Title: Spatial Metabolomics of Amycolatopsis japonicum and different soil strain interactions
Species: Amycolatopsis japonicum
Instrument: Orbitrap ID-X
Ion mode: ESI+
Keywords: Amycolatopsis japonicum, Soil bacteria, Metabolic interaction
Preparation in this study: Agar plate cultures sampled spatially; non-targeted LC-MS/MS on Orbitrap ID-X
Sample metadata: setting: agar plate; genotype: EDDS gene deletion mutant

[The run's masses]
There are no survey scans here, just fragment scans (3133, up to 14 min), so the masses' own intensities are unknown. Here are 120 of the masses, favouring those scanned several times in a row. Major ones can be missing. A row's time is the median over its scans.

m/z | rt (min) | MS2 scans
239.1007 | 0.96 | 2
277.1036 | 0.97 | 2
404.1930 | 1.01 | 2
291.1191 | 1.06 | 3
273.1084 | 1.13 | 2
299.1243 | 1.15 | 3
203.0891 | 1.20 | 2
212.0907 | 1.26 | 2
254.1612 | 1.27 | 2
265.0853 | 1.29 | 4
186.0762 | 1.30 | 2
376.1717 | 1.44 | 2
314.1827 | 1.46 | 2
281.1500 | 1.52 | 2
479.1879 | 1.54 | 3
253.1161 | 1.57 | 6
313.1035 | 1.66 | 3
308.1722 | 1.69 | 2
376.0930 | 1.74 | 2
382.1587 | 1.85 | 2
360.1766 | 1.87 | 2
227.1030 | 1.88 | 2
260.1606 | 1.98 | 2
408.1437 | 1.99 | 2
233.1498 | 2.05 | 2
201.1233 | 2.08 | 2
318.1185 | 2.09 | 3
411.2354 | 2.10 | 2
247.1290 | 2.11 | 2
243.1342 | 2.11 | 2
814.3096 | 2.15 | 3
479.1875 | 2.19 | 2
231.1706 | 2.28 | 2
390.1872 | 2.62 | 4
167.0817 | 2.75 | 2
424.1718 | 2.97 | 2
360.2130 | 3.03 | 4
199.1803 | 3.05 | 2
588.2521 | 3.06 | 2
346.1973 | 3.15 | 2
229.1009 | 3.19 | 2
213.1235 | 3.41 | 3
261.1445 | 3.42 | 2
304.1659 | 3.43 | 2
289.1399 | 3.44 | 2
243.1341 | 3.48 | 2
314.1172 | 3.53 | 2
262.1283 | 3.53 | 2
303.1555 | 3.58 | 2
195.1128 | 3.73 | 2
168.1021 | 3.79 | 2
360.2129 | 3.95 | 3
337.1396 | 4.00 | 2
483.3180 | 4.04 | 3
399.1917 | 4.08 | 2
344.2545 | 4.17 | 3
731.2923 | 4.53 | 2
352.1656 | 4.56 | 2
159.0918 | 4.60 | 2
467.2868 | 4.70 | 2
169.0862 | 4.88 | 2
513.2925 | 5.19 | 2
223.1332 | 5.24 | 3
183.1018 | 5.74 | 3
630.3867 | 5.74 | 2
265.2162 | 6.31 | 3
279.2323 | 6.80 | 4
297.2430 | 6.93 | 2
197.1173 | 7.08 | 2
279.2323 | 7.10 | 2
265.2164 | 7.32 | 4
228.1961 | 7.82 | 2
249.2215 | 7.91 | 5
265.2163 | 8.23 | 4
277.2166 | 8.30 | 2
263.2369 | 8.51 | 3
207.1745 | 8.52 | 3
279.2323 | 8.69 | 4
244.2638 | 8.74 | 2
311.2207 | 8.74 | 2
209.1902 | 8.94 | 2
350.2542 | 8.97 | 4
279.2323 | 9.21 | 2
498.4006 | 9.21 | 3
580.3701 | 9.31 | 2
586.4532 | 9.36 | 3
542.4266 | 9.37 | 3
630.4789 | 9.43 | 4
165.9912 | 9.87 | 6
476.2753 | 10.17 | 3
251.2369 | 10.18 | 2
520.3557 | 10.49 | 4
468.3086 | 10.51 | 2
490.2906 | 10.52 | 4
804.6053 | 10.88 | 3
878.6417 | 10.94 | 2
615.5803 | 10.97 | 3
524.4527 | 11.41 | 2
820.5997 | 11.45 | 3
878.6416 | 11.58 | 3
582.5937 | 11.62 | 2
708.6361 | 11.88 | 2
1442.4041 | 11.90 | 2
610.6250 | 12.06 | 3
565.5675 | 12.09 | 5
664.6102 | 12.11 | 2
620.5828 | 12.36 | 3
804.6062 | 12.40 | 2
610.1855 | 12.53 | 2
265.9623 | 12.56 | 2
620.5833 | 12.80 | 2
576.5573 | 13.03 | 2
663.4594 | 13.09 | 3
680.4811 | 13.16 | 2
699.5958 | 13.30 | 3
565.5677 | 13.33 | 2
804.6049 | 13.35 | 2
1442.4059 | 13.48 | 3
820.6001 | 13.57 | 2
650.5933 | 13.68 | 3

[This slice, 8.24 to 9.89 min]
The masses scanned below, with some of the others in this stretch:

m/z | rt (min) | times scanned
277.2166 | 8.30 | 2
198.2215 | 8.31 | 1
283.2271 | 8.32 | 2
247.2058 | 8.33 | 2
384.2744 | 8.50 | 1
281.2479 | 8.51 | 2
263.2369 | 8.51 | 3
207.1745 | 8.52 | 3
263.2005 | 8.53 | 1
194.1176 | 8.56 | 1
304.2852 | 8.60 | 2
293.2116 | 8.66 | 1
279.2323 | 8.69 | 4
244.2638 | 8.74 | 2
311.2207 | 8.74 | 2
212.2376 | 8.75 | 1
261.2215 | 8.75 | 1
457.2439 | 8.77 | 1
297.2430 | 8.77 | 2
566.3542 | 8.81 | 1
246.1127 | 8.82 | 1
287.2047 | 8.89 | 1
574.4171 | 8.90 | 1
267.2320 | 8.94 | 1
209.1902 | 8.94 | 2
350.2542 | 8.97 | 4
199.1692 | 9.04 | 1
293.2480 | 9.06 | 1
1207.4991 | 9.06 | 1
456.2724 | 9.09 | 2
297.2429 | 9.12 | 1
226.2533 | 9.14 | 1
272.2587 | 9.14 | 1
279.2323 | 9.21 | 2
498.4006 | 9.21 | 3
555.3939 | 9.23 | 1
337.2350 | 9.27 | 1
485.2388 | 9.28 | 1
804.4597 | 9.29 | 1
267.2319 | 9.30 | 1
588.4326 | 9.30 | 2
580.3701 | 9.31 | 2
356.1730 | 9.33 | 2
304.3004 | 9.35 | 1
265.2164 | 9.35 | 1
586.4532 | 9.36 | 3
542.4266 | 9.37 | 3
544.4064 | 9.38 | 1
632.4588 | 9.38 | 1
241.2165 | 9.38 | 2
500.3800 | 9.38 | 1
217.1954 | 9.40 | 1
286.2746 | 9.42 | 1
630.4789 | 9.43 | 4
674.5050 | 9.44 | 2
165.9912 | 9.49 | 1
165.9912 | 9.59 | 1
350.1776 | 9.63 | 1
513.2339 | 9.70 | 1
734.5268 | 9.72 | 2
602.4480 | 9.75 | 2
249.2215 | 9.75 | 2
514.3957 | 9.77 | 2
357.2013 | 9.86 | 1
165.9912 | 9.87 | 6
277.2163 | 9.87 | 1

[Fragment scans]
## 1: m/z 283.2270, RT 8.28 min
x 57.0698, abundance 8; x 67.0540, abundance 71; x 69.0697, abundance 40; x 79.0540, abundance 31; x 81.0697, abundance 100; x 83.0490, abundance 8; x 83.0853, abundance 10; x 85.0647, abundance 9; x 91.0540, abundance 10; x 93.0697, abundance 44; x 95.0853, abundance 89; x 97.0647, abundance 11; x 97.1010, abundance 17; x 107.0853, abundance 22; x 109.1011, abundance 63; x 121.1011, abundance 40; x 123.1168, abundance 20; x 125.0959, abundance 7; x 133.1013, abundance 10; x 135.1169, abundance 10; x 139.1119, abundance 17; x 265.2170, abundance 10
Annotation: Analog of FA 18:2;O; mass difference -14.0157, -CH2. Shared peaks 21, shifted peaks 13. Likely C17H30O3, observed as [M+H]+. Most simply one CH2 fewer (demethylated form or lower homolog), position undetermined. Treat the relationship as a lead only.
Fragment ions:
- m/z 57.0698 C4H9+
- m/z 67.0540 C5H7+
- m/z 69.0697 C5H9+
- m/z 79.0540 C6H7+
- m/z 81.0697 C6H9+
- m/z 83.0490 C5H7O+
- m/z 83.0853 C6H11+
- m/z 85.0647 C5H9O+
- m/z 91.0540 C7H7+
- m/z 93.0697 C7H9+
- m/z 95.0853 C7H11+
- m/z 97.0647 C6H9O+
- m/z 97.1010 C7H13+
- m/z 107.0853 C8H11+
- m/z 109.1011 C8H13+
- m/z 121.1011 C9H13+
- m/z 123.1168 C9H15+
- m/z 125.0959 C8H13O+
- m/z 133.1013 C10H13+
- m/z 135.1169 C10H15+
- m/z 139.1119 C9H15O+

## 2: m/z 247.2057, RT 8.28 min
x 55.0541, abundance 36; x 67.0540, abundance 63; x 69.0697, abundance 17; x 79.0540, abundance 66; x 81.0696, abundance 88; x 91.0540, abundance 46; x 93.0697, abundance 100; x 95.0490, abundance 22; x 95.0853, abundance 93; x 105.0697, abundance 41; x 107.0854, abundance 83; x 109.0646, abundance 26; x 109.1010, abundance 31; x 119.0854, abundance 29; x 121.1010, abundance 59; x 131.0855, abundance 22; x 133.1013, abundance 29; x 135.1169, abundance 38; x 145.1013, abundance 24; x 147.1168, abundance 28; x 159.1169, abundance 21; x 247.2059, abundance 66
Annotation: Elutes with scan 1, and together they fit one molecule, C17H30O3, as [M+H]+ there and [M+H-2H2O]+ here. The ion is then C17H27O+.
Fragment ions:
- m/z 55.0541 C4H7+
- m/z 67.0540 C5H7+
- m/z 69.0697 C5H9+
- m/z 79.0540 C6H7+
- m/z 81.0696 C6H9+
- m/z 91.0540 C7H7+
- m/z 93.0697 C7H9+
- m/z 95.0490 C6H7O+
- m/z 95.0853 C7H11+
- m/z 105.0697 C8H9+
- m/z 107.0854 C8H11+
- m/z 109.0646 C7H9O+
- m/z 109.1010 C8H13+
- m/z 119.0854 C9H11+
- m/z 121.1010 C9H13+
- m/z 131.0855 C10H11+
- m/z 133.1013 C10H13+
- m/z 135.1169 C10H15+
- m/z 145.1013 C11H13+
- m/z 147.1168 C11H15+
- m/z 159.1169 C12H15+ (loss of C5H12O)
- m/z 247.2059 C17H27O+ precursor

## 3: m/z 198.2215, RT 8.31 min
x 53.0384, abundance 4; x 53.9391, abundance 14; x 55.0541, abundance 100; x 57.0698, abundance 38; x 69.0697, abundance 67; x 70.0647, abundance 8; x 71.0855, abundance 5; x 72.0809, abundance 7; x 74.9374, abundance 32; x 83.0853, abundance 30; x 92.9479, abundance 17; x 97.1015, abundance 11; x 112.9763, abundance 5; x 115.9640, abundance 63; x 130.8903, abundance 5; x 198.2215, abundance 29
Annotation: The ion is C13H28N+.
Fragment ions:
- m/z 53.0384 C4H5+
- m/z 55.0541 C4H7+
- m/z 57.0698 C4H9+
- m/z 69.0697 C5H9+
- m/z 70.0647 C4H8N+
- m/z 71.0855 C5H11+
- m/z 72.0809 C4H10N+
- m/z 83.0853 C6H11+
- m/z 97.1015 C7H13+
- m/z 198.2215 C13H28N+ precursor

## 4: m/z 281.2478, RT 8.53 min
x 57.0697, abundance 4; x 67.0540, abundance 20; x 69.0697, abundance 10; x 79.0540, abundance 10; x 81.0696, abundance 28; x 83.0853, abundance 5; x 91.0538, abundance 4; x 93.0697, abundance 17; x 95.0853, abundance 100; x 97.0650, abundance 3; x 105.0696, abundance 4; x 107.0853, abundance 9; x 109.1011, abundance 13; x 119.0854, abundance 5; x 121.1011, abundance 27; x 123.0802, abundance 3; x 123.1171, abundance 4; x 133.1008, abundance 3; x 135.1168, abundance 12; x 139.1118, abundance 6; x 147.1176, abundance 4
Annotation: The ion is C18H33O2+. Class: Fatty Acyls.
Fragment ions:
- m/z 67.0540 C5H7+
- m/z 69.0697 C5H9+
- m/z 79.0540 C6H7+
- m/z 81.0696 C6H9+
- m/z 83.0853 C6H11+
- m/z 93.0697 C7H9+
- m/z 95.0853 C7H11+
- m/z 105.0696 C8H9+
- m/z 107.0853 C8H11+
- m/z 109.1011 C8H13+
- m/z 119.0854 C9H11+
- m/z 121.1011 C9H13+
- m/z 135.1168 C10H15+
- m/z 139.1118 C9H15O+

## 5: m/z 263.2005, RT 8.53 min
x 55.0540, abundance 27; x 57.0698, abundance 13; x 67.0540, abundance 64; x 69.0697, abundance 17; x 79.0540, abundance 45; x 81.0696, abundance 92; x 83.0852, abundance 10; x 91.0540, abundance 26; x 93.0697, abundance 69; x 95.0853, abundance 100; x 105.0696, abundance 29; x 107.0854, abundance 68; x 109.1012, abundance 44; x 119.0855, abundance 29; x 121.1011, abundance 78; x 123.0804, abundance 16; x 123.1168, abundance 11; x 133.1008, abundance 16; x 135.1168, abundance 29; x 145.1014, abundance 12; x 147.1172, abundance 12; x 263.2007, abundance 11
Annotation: The ion is C17H27O2+. Class: Fatty Acyls.
Fragment ions:
- m/z 55.0540 C4H7+
- m/z 57.0698 C4H9+
- m/z 67.0540 C5H7+
- m/z 69.0697 C5H9+
- m/z 79.0540 C6H7+
- m/z 81.0696 C6H9+
- m/z 83.0852 C6H11+
- m/z 91.0540 C7H7+
- m/z 93.0697 C7H9+
- m/z 95.0853 C7H11+
- m/z 105.0696 C8H9+
- m/z 107.0854 C8H11+
- m/z 109.1012 C8H13+
- m/z 119.0855 C9H11+
- m/z 121.1011 C9H13+
- m/z 123.0804 C8H11O+
- m/z 123.1168 C9H15+
- m/z 133.1008 C10H13+
- m/z 135.1168 C10H15+
- m/z 145.1014 C11H13+
- m/z 147.1172 C11H15+
- m/z 263.2007 C17H27O2+ precursor

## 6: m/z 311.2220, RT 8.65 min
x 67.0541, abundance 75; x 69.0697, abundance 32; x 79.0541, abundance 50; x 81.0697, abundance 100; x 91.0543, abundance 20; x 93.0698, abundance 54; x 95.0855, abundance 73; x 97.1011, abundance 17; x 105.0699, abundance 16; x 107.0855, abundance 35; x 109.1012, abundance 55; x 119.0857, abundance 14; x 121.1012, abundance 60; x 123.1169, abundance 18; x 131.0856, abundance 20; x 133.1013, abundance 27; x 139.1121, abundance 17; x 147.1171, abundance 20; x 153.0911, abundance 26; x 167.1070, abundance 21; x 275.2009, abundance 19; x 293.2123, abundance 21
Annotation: The ion is C18H31O4+.
Fragment ions:
- m/z 67.0541 C5H7+
- m/z 69.0697 C5H9+
- m/z 79.0541 C6H7+
- m/z 81.0697 C6H9+
- m/z 91.0543 C7H7+
- m/z 93.0698 C7H9+
- m/z 95.0855 C7H11+
- m/z 97.1011 C7H13+
- m/z 105.0699 C8H9+
- m/z 107.0855 C8H11+
- m/z 109.1012 C8H13+
- m/z 119.0857 C9H11+
- m/z 121.1012 C9H13+
- m/z 123.1169 C9H15+
- m/z 131.0856 C10H11+
- m/z 133.1013 C10H13+
- m/z 139.1121 C9H15O+
- m/z 147.1171 C11H15+
- m/z 153.0911 C9H13O2+
- m/z 167.1070 C10H15O2+
- m/z 275.2009 C18H27O2+ (loss of 2 H2O)

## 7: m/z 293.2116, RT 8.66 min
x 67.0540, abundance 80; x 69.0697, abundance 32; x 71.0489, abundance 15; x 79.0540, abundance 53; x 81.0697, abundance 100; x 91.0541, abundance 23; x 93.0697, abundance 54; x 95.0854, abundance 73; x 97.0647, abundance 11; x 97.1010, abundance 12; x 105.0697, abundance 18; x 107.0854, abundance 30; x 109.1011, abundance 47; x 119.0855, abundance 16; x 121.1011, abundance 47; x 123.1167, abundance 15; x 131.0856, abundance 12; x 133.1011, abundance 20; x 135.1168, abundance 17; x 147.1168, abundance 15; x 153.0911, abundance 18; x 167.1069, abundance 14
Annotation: The ion is C18H29O3+.
Fragment ions:
- m/z 67.0540 C5H7+
- m/z 69.0697 C5H9+
- m/z 71.0489 C4H7O+
- m/z 79.0540 C6H7+
- m/z 81.0697 C6H9+
- m/z 91.0541 C7H7+
- m/z 93.0697 C7H9+
- m/z 95.0854 C7H11+
- m/z 97.0647 C6H9O+
- m/z 97.1010 C7H13+
- m/z 105.0697 C8H9+
- m/z 107.0854 C8H11+
- m/z 109.1011 C8H13+
- m/z 119.0855 C9H11+
- m/z 121.1011 C9H13+
- m/z 123.1167 C9H15+
- m/z 131.0856 C10H11+
- m/z 133.1011 C10H13+
- m/z 135.1168 C10H15+
- m/z 147.1168 C11H15+
- m/z 153.0911 C9H13O2+
- m/z 167.1069 C10H15O2+

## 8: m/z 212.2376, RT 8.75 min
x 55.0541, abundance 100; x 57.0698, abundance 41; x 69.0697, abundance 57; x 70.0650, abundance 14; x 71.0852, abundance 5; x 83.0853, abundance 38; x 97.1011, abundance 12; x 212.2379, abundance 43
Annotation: The ion is C14H30N+.
Fragment ions:
- m/z 55.0541 C4H7+
- m/z 57.0698 C4H9+
- m/z 69.0697 C5H9+
- m/z 70.0650 C4H8N+
- m/z 71.0852 C5H11+
- m/z 83.0853 C6H11+
- m/z 97.1011 C7H13+
- m/z 212.2379 C14H30N+ precursor

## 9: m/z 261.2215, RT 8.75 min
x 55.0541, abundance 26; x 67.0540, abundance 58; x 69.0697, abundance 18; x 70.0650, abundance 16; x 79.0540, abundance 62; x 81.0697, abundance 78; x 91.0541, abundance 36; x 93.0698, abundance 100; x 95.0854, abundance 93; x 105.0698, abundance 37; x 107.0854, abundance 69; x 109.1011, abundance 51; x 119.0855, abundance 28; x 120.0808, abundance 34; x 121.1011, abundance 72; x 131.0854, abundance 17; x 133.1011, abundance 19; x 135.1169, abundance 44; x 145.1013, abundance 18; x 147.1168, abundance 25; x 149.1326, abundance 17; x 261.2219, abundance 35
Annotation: Level 4: C18H29O+.
Fragment ions:
- m/z 55.0541 C4H7+
- m/z 67.0540 C5H7+
- m/z 69.0697 C5H9+
- m/z 79.0540 C6H7+
- m/z 81.0697 C6H9+
- m/z 91.0541 C7H7+
- m/z 93.0698 C7H9+
- m/z 95.0854 C7H11+
- m/z 105.0698 C8H9+
- m/z 107.0854 C8H11+
- m/z 109.1011 C8H13+
- m/z 119.0855 C9H11+
- m/z 121.1011 C9H13+
- m/z 131.0854 C10H11+
- m/z 133.1011 C10H13+
- m/z 135.1169 C10H15+
- m/z 145.1013 C11H13+
- m/z 147.1168 C11H15+
- m/z 149.1326 C11H17+
- m/z 261.2219 C18H29O+ precursor

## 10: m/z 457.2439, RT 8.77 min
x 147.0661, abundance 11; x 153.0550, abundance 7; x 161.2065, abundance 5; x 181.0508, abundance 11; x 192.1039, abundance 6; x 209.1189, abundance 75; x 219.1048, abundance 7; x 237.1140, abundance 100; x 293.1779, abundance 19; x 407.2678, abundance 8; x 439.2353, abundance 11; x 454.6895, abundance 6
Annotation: Small ions: 153.0550 C8H9O3+, 147.0661 C7H7N4+.

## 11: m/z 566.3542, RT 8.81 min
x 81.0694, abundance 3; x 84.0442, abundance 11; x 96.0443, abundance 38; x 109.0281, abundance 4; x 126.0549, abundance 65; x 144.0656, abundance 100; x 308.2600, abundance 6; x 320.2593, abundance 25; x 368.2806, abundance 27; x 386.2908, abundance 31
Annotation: C27H52NO11+; most likely C27H51NO11 as [M+H]+. No structure assigned.
Fragment ions:
- m/z 84.0442 C4H6NO+
- m/z 96.0443 C5H6NO+
- m/z 109.0281 C6H5O2+
- m/z 126.0549 C6H8NO2+
- m/z 144.0656 C6H10NO3+
- m/z 386.2908 C21H40NO5+

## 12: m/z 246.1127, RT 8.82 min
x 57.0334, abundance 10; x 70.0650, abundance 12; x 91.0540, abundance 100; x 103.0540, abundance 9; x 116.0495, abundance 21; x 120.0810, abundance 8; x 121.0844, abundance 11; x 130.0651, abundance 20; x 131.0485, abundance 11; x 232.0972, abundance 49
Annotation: The ion is C14H16NO3+.
Fragment ions:
- m/z 57.0334 C3H5O+
- m/z 70.0650 C4H8N+
- m/z 91.0540 C7H7+
- m/z 103.0540 C8H7+
- m/z 116.0495 C8H6N+
- m/z 120.0810 C8H10N+
- m/z 130.0651 C9H8N+
- m/z 131.0485 C9H7O+
- m/z 232.0972 C13H14NO3+ (loss of CH2)

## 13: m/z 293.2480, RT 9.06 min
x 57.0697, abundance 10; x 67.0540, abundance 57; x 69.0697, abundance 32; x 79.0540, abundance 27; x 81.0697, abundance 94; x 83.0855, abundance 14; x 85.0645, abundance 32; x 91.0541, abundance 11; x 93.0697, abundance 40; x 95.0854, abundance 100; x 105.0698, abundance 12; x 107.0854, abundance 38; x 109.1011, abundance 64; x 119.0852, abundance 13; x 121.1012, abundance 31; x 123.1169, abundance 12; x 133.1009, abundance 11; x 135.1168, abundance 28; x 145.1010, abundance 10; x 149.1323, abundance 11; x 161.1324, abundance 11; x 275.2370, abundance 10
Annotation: Tentatively the lipid FA 18:3 methyl ester (C19H32O2, [M+H]+).
Fragment ions:
- m/z 57.0697 C4H9+
- m/z 67.0540 C5H7+
- m/z 69.0697 C5H9+
- m/z 79.0540 C6H7+
- m/z 81.0697 C6H9+
- m/z 83.0855 C6H11+
- m/z 85.0645 C5H9O+
- m/z 91.0541 C7H7+
- m/z 93.0697 C7H9+
- m/z 95.0854 C7H11+
- m/z 105.0698 C8H9+
- m/z 107.0854 C8H11+
- m/z 109.1011 C8H13+
- m/z 119.0852 C9H11+
- m/z 121.1012 C9H13+
- m/z 123.1169 C9H15+
- m/z 133.1009 C10H13+
- m/z 135.1168 C10H15+
- m/z 145.1010 C11H13+
- m/z 149.1323 C11H17+
- m/z 161.1324 C12H17+
- m/z 275.2370 C19H31O+ (loss of H2O)

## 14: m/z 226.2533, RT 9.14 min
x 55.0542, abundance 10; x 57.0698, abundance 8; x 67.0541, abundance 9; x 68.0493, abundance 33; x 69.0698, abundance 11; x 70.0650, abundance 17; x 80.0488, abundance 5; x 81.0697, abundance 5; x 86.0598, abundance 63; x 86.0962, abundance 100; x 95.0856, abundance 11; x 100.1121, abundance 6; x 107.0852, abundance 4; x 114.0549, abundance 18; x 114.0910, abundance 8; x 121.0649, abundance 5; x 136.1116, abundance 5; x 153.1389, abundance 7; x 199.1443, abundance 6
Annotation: Best ion formula, uncertain: C15H32N+.
Fragment ions:
- m/z 55.0542 C4H7+
- m/z 57.0698 C4H9+
- m/z 67.0541 C5H7+
- m/z 69.0698 C5H9+
- m/z 70.0650 C4H8N+
- m/z 81.0697 C6H9+
- m/z 86.0962 C5H12N+
- m/z 95.0856 C7H11+
- m/z 100.1121 C6H14N+

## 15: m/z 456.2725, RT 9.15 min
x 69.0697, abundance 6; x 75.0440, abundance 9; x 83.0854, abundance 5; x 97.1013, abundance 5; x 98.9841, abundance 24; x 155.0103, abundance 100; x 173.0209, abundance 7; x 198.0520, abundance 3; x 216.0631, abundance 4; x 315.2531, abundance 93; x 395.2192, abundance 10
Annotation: The ion is C20H43NO8P+. Class: Glycerophospholipids.
Fragment ions:
- m/z 69.0697 C5H9+
- m/z 75.0440 C3H7O2+
- m/z 83.0854 C6H11+
- m/z 97.1013 C7H13+
- m/z 98.9841 H4O4P+
- m/z 155.0103 C3H8O5P+
- m/z 173.0209 C3H10O6P+
- m/z 315.2531 C18H35O4+
- m/z 395.2192 C18H36O7P+ (loss of C2H7NO)

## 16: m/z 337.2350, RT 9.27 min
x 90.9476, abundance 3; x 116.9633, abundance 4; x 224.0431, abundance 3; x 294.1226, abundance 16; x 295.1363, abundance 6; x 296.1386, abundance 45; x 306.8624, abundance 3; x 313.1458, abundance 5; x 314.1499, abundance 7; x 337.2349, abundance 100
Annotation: Best ion formula, uncertain: C18H34NaO4+.

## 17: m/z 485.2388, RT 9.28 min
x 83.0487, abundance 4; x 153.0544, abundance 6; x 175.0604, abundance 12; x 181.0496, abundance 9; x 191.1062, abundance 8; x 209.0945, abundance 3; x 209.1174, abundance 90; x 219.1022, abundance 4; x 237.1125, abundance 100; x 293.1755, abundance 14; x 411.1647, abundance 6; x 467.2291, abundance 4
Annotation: Best ion formula, uncertain: C24H37O10+.
Fragment ions:
- m/z 83.0487 C5H7O+
- m/z 153.0544 C8H9O3+
- m/z 175.0604 C7H11O5+
- m/z 181.0496 C9H9O4+
- m/z 191.1062 C12H15O2+
- m/z 209.1174 C12H17O3+
- m/z 219.1022 C13H15O3+
- m/z 237.1125 C13H17O4+
- m/z 293.1755 C17H25O4+
- m/z 411.1647 C20H27O9+ (loss of C4H10O)

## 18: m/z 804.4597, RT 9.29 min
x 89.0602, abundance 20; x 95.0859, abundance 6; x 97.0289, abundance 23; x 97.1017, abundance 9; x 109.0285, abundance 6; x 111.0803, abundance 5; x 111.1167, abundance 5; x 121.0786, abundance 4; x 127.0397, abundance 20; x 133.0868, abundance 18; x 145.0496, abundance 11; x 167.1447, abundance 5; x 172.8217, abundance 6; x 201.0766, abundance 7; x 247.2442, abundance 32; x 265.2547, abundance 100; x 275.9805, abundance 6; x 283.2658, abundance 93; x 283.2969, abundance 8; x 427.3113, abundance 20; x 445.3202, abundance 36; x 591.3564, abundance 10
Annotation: Small ions: 145.0496 C6H9O4+, 111.1167 C8H15+, 111.0803 C7H11O+, 109.0285 C6H5O2+, 97.1017 C7H13+, 97.0289 C5H5O2+, 95.0859 C7H11+, 89.0602 C4H9O2+.

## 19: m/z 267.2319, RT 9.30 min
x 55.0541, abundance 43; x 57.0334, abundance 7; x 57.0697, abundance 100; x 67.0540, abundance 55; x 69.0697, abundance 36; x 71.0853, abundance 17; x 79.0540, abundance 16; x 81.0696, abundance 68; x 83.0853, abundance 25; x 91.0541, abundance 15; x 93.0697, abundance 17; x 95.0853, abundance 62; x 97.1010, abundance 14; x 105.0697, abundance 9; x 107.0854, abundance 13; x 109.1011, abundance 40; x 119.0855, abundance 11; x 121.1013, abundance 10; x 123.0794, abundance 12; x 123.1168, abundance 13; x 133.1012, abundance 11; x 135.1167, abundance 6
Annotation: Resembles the [M+H]+ spectrum of FA 18:2 (m/z 281.2475); the precursor differs by -CH2. (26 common, 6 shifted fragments) Formula C17H30O2, [M+H]+. Probably one CH2 fewer (demethylated form or lower homolog); the site is not known. The link is tentative.
Fragment ions:
- m/z 55.0541 C4H7+
- m/z 57.0334 C3H5O+
- m/z 57.0697 C4H9+
- m/z 67.0540 C5H7+
- m/z 69.0697 C5H9+
- m/z 71.0853 C5H11+
- m/z 79.0540 C6H7+
- m/z 81.0696 C6H9+
- m/z 83.0853 C6H11+
- m/z 91.0541 C7H7+
- m/z 93.0697 C7H9+
- m/z 95.0853 C7H11+
- m/z 97.1010 C7H13+
- m/z 105.0697 C8H9+
- m/z 107.0854 C8H11+
- m/z 109.1011 C8H13+
- m/z 119.0855 C9H11+
- m/z 121.1013 C9H13+
- m/z 123.0794 C8H11O+
- m/z 123.1168 C9H15+
- m/z 133.1012 C10H13+
- m/z 135.1167 C10H15+

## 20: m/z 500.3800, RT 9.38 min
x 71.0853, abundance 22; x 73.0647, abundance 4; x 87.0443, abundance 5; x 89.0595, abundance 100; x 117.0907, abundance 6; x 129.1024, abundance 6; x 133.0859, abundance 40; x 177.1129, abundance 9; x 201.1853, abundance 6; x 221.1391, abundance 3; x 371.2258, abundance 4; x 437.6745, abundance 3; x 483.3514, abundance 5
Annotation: C24H54NO9+; most likely C24H50O9 as [M+NH4]+. No structure assigned. Class: Organooxygen compounds.
Fragment ions:
- m/z 71.0853 C5H11+
- m/z 87.0443 C4H7O2+
- m/z 89.0595 C4H9O2+
- m/z 117.0907 C6H13O2+
- m/z 133.0859 C6H13O3+
- m/z 177.1129 C8H17O4+
- m/z 201.1853 C12H25O2+
- m/z 371.2258 C16H35O9+
- m/z 483.3514 C24H51O9+ (loss of NH3)

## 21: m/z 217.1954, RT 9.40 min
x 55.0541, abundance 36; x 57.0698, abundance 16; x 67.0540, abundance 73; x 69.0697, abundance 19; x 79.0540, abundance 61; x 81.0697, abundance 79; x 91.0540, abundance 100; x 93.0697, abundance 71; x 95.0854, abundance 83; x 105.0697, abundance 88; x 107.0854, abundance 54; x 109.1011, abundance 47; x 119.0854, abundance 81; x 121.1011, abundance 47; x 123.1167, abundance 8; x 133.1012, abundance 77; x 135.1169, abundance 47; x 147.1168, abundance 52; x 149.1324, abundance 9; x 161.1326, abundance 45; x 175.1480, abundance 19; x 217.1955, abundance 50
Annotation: The ion is C16H25+.
Fragment ions:
- m/z 55.0541 C4H7+
- m/z 57.0698 C4H9+
- m/z 67.0540 C5H7+
- m/z 69.0697 C5H9+
- m/z 79.0540 C6H7+
- m/z 81.0697 C6H9+
- m/z 91.0540 C7H7+
- m/z 93.0697 C7H9+
- m/z 95.0854 C7H11+
- m/z 105.0697 C8H9+
- m/z 107.0854 C8H11+
- m/z 109.1011 C8H13+
- m/z 119.0854 C9H11+ (loss of C7H14)
- m/z 121.1011 C9H13+ (loss of C7H12)
- m/z 123.1167 C9H15+ (loss of C7H10)
- m/z 133.1012 C10H13+ (loss of C6H12)
- m/z 135.1169 C10H15+ (loss of C6H10)
- m/z 147.1168 C11H15+ (loss of C5H10)
- m/z 149.1324 C11H17+ (loss of C5H8)
- m/z 161.1326 C12H17+ (loss of C4H8)
- m/z 175.1480 C13H19+ (loss of C3H6)
- m/z 217.1955 C16H25+ precursor

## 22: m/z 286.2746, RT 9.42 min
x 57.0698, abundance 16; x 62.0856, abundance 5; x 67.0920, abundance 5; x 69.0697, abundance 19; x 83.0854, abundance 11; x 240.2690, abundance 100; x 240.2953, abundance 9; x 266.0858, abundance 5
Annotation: C17H36NO2+; most likely C17H35NO2 as [M+H]+. No structure assigned.
Fragment ions:
- m/z 57.0698 C4H9+
- m/z 69.0697 C5H9+
- m/z 83.0854 C6H11+
- m/z 240.2690 C16H34N+ (loss of CH2O2)

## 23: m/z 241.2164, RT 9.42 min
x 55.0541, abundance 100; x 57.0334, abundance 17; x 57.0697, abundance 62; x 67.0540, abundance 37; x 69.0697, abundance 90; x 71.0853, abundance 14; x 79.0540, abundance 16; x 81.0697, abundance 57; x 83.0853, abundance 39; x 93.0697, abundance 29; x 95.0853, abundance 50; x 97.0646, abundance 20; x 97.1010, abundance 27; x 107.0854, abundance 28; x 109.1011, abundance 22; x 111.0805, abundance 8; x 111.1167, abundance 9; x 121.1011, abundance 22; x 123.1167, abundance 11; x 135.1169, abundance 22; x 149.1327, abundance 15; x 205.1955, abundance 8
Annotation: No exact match. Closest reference: FA 14:1 ([M+H]+ 227.2006), shifted by +14.0157 (+CH2). 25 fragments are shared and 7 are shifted. So [M+H]+ of C15H28O2. Most simply one more CH2 (methylated form or homolog), position undetermined.
Fragment ions:
- m/z 55.0541 C4H7+
- m/z 57.0334 C3H5O+
- m/z 57.0697 C4H9+
- m/z 67.0540 C5H7+
- m/z 69.0697 C5H9+
- m/z 71.0853 C5H11+
- m/z 79.0540 C6H7+
- m/z 81.0697 C6H9+
- m/z 83.0853 C6H11+
- m/z 93.0697 C7H9+
- m/z 95.0853 C7H11+
- m/z 97.0646 C6H9O+
- m/z 97.1010 C7H13+
- m/z 107.0854 C8H11+
- m/z 109.1011 C8H13+
- m/z 111.0805 C7H11O+
- m/z 111.1167 C8H15+
- m/z 121.1011 C9H13+
- m/z 123.1167 C9H15+
- m/z 205.1955 C15H25+ (loss of 2 H2O)

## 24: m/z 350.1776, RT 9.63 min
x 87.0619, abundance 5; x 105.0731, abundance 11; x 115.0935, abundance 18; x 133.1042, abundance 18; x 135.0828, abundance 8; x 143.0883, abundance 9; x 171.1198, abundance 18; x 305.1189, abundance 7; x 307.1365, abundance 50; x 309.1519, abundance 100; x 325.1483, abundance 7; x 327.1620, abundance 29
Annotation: Ranked ion formulas (unconfirmed): C19H28NO3S+ 0.33.

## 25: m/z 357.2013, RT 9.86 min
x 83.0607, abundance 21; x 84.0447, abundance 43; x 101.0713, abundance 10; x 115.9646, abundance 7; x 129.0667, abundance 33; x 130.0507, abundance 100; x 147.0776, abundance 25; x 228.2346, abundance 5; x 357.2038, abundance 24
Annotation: Small ions: 101.0713 C4H9N2O+, 84.0447 C4H6NO+, 83.0607 C4H7N2+.

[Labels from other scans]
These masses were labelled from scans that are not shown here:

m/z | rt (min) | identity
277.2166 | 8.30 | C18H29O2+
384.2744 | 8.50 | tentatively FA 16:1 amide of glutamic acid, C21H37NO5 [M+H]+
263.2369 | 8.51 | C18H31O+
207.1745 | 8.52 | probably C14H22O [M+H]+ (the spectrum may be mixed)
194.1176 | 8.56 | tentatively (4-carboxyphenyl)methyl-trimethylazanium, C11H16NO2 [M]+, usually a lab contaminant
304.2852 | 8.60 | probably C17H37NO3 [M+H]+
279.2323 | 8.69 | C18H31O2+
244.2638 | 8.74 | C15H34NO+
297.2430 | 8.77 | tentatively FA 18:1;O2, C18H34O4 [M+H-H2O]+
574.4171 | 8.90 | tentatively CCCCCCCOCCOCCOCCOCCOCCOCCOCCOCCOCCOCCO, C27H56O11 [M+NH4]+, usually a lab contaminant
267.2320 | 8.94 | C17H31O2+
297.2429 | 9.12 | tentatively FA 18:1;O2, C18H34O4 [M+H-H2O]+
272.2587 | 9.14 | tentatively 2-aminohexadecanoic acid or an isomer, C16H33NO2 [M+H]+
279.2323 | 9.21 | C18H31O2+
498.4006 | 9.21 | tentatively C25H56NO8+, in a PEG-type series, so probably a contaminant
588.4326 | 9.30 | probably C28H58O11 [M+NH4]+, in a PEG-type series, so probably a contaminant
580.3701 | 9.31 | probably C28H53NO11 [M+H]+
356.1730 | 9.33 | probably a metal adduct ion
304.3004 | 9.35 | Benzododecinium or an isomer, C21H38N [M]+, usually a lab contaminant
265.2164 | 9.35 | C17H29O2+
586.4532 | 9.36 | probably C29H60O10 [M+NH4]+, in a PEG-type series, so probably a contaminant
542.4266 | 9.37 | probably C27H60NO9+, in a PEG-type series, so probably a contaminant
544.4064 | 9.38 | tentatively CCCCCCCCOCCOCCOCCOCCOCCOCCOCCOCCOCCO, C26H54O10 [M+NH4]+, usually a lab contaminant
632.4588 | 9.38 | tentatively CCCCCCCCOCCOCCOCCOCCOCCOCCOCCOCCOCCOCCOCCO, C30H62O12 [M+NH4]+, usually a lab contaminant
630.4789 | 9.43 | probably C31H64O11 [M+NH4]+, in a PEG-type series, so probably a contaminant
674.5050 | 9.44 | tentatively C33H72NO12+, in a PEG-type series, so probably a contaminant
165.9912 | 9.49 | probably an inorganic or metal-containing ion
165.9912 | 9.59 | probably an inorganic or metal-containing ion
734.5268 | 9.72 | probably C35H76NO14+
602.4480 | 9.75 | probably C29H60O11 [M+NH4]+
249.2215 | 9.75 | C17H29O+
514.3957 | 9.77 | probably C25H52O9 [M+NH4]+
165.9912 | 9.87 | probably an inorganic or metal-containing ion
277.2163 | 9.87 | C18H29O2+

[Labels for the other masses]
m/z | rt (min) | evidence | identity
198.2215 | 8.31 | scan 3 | C13H28N+
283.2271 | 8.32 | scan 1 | probably C17H30O3 [M+H]+
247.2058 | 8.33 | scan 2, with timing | probably [M+H-2H2O]+ of the molecule that gives 283.2271 (C17H30O3)
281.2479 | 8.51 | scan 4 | C18H33O2+
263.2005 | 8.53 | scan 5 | C17H27O2+
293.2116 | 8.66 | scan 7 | C18H29O3+
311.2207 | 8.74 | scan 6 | C18H31O4+
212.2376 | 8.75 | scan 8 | C14H30N+
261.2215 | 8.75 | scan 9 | C18H29O+
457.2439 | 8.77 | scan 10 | unknown
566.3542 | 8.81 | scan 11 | probably C27H51NO11 [M+H]+
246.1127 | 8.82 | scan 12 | C14H16NO3+
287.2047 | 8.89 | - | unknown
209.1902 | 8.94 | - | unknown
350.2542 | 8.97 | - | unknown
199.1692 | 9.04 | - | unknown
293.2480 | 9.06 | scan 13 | tentatively FA 18:3 methyl ester, C19H32O2 [M+H]+
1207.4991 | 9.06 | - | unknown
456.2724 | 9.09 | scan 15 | C20H43NO8P+
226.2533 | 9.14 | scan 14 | tentatively C15H32N+
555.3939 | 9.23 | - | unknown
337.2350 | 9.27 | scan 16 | tentatively C18H34NaO4+
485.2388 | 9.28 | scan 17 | tentatively C24H37O10+
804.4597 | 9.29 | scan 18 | unknown
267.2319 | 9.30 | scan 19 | probably C17H30O2 [M+H]+
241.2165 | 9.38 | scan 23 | probably C15H28O2 [M+H]+
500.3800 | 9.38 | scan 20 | probably C24H50O9 [M+NH4]+, in a PEG-type series, so probably a contaminant
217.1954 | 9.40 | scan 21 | C16H25+
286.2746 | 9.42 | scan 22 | probably C17H35NO2 [M+H]+
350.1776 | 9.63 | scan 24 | unknown
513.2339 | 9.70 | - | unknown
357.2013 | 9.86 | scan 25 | unknown

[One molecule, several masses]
- At 8.32 min, 2 masses probably come from one molecule, C17H30O3: 283.2271 [M+H]+ and 247.2058 [M+H-2H2O]+.